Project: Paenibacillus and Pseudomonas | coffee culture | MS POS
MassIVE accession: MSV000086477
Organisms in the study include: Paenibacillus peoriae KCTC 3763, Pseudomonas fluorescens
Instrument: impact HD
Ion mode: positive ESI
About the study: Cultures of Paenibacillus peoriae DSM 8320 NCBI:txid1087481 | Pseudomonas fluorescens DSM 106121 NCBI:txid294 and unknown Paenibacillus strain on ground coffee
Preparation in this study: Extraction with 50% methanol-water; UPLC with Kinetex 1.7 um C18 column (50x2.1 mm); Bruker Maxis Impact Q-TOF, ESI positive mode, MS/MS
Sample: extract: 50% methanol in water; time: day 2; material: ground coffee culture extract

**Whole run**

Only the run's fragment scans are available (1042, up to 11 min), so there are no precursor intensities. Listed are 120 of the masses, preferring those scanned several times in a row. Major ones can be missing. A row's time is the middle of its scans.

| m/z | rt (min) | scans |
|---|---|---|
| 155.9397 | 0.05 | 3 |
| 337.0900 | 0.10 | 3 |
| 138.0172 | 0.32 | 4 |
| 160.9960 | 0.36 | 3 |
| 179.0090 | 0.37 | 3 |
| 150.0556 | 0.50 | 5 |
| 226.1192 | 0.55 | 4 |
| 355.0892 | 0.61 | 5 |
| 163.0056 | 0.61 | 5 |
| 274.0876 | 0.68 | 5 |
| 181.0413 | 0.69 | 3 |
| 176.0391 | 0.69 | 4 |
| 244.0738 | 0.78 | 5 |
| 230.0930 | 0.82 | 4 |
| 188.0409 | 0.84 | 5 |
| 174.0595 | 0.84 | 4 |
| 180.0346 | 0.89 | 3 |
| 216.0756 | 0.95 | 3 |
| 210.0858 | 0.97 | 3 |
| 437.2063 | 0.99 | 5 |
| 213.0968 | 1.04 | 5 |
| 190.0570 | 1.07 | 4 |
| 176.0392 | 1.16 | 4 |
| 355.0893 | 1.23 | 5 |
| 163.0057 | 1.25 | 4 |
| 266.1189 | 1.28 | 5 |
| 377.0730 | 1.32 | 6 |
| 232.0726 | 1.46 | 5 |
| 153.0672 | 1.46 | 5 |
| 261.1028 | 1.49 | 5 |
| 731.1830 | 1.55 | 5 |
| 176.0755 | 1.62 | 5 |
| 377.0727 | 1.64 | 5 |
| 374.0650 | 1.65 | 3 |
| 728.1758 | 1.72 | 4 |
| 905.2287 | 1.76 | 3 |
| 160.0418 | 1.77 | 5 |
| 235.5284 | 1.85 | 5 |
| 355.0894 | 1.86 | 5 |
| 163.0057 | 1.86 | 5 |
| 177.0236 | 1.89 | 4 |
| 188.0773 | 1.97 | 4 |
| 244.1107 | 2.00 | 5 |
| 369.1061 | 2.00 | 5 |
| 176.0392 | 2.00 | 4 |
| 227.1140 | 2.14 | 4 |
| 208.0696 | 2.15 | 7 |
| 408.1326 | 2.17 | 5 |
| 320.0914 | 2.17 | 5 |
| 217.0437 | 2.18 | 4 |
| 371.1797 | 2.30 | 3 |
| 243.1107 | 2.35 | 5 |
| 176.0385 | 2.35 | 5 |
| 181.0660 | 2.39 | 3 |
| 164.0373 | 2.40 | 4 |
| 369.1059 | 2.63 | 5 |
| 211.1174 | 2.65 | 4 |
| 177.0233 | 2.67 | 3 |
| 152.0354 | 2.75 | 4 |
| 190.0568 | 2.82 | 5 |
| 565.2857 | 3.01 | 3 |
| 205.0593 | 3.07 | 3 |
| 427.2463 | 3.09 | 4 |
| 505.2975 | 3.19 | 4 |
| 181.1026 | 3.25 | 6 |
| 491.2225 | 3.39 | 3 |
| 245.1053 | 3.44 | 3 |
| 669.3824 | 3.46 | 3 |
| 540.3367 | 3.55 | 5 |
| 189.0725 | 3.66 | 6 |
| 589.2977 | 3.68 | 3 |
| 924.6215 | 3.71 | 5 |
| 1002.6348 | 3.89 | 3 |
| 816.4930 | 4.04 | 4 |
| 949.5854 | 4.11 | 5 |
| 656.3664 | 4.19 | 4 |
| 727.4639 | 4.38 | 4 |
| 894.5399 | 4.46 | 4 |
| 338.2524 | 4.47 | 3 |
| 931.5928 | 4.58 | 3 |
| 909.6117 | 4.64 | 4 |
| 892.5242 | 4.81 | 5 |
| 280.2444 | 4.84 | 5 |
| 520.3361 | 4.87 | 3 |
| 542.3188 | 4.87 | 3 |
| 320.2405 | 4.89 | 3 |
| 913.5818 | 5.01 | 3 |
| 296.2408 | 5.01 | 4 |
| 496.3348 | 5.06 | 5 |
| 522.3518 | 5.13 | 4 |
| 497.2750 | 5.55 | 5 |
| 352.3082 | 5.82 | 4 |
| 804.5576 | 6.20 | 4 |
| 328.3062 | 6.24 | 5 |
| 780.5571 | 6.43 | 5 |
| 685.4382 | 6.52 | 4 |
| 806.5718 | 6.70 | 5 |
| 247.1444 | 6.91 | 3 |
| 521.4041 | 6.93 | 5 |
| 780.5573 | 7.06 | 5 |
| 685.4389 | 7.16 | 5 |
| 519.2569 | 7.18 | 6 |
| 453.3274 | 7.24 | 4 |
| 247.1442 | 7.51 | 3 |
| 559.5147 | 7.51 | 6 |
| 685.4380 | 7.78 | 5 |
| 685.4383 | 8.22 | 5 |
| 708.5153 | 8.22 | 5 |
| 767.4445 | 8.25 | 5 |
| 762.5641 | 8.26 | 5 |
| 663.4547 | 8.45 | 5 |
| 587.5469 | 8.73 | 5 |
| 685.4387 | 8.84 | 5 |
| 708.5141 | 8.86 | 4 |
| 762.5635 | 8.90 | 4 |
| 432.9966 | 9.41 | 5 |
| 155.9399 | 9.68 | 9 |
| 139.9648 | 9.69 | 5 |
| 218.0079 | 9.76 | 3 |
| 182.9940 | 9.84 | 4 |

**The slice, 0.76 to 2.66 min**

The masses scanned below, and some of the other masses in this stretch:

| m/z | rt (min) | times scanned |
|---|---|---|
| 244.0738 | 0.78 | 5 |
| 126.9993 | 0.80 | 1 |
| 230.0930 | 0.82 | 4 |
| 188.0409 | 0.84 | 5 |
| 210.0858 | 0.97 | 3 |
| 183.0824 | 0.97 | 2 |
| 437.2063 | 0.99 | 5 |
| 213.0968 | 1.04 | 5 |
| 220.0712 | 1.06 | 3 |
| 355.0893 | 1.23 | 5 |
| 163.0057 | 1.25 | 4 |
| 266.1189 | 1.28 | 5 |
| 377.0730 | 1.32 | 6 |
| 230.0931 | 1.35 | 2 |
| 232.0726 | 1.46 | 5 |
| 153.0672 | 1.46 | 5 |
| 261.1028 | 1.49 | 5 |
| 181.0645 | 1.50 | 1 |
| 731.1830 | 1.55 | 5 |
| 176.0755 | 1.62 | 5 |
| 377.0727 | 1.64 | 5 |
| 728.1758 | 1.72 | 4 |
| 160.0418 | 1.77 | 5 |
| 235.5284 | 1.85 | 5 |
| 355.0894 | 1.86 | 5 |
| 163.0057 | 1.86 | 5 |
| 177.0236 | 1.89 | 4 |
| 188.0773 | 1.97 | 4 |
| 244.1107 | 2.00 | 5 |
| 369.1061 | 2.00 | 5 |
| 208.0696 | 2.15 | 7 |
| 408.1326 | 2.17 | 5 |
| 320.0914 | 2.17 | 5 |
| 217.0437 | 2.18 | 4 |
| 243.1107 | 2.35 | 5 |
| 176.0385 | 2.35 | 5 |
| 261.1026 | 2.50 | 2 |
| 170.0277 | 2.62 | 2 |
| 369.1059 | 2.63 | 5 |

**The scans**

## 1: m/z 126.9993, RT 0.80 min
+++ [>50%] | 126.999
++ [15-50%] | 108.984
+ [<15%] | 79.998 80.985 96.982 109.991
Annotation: Likely inorganic or metal-containing ion.

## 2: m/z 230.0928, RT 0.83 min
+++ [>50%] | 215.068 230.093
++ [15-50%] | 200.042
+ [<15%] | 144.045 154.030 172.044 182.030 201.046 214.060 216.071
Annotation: Tentative composition C12H12N3O2+.
Peaks: 230.093 precursor | 215.068 C11H9N3O2+•

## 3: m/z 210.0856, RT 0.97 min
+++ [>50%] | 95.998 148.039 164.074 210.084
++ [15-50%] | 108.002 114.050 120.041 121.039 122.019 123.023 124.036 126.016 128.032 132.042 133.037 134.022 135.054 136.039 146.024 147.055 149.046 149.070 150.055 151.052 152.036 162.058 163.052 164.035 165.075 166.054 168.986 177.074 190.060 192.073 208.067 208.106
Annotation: Losses from the precursor: H2O to 192.073, C2H5NO2 to 135.054.

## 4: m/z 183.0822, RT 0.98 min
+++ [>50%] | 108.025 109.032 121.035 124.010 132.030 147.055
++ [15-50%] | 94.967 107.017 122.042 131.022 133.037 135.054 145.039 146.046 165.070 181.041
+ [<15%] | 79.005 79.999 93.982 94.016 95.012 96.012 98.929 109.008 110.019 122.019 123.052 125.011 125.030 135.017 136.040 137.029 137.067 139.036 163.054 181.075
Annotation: Losses from the precursor: H2O to 165.070.

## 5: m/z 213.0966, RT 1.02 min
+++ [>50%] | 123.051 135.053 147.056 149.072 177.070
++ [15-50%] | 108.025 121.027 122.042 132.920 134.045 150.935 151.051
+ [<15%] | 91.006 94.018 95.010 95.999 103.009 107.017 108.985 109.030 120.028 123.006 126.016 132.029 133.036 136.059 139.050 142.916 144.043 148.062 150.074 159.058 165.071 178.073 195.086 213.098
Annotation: Losses from the precursor: H2O to 195.086. Fragments with one fitting formula: 139.050 C6H7N2O2+.

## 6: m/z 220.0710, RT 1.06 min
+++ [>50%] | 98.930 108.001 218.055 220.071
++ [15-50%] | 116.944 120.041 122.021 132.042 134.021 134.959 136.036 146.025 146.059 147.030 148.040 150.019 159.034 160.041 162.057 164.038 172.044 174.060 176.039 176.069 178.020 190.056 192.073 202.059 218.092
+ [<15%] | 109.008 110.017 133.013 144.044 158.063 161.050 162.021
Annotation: Ion C10H10N3O3+, likely [M+H]+ of C10H9N3O3; structure open. Much of the strong signal is not assigned to this ion.

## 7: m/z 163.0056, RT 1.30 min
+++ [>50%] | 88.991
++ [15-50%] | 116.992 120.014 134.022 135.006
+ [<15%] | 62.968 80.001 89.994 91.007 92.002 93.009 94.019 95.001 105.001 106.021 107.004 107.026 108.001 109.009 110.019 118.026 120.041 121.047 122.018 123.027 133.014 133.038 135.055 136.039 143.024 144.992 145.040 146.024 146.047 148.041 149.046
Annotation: Likely metal adduct ion.

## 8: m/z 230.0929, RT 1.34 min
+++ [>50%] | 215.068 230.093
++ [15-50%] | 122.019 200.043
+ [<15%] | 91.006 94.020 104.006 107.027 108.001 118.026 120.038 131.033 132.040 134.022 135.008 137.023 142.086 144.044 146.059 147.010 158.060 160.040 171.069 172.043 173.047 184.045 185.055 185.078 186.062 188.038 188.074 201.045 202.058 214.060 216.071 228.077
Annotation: Tentative composition C12H12N3O2+.

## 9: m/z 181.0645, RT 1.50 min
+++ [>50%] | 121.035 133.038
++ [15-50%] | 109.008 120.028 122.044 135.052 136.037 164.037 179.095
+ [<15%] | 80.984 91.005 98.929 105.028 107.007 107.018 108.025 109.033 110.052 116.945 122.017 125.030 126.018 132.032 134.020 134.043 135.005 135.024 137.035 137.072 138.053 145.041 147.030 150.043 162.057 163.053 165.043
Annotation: Losses from the precursor: NH3 to 164.037.

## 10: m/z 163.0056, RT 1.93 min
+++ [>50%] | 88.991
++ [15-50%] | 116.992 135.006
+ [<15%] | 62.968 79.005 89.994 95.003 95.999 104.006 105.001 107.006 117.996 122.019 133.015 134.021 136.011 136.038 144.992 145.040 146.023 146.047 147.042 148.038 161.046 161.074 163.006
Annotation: Likely metal adduct ion.

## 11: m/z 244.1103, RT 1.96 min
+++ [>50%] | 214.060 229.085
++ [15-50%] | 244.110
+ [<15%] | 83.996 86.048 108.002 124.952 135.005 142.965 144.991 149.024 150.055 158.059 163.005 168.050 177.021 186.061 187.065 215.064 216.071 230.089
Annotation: Candidate ion formulas, none certain: C13H14N3O2+ 0.13.

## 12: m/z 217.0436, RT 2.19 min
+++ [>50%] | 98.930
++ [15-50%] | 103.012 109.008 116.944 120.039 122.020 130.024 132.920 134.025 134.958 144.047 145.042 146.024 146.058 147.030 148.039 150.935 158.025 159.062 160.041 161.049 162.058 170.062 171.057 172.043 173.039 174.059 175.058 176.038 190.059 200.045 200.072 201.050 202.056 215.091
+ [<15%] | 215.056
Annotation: Likely inorganic or metal-containing ion. A better scan would help confirm this.

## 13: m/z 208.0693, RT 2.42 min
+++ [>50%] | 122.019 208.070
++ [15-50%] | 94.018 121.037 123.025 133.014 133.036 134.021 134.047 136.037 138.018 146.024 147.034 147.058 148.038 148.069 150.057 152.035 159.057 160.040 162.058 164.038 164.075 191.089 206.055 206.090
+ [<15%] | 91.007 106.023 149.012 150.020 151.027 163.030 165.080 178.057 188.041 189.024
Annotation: Losses from the precursor: CH2O to 178.057, C2H5NO2 to 133.036.

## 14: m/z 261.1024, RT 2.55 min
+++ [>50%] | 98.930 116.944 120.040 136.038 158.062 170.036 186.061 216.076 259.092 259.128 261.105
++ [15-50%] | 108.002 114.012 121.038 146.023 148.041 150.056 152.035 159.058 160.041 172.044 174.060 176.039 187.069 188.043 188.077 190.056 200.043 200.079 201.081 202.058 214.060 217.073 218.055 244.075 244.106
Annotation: Losses from the precursor: NH3 to 244.075, C2H4O2 to 201.081.

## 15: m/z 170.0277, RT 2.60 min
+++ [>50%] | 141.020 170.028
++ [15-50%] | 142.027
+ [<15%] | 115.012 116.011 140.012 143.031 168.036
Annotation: Probably not a sample metabolite as such: calcium adduct ion, CaC9H8N+.

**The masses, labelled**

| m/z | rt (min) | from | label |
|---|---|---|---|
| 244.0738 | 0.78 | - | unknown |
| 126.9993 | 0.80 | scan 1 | probably an inorganic or metal-containing ion |
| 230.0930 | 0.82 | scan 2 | tentatively C12H12N3O2+ |
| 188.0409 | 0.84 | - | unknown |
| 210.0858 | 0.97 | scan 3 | unknown |
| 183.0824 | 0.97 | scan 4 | unknown |
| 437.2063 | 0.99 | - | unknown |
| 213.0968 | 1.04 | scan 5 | unknown |
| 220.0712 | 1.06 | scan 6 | probably C10H9N3O3 [M+H]+ (the spectrum may be mixed) |
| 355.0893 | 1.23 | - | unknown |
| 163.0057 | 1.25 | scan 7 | probably a metal adduct ion |
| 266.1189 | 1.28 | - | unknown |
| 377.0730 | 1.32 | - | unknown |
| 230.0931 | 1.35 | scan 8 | tentatively C12H12N3O2+ |
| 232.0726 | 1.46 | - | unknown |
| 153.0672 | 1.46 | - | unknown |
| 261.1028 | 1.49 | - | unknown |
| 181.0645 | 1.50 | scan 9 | unknown |
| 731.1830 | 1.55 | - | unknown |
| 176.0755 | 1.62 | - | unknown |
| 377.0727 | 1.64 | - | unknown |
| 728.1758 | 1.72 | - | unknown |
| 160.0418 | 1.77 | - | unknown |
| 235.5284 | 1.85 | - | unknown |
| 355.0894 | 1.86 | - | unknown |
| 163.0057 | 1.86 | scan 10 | probably a metal adduct ion |
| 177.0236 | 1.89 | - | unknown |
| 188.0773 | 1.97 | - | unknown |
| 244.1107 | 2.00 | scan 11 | unknown |
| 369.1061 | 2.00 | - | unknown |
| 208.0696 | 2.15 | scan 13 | unknown |
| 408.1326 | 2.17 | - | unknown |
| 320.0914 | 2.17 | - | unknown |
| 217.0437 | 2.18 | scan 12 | probably an inorganic or metal-containing ion |
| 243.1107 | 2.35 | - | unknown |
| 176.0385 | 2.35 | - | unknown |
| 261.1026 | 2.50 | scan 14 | unknown |
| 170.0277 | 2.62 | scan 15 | probably a calcium adduct ion |
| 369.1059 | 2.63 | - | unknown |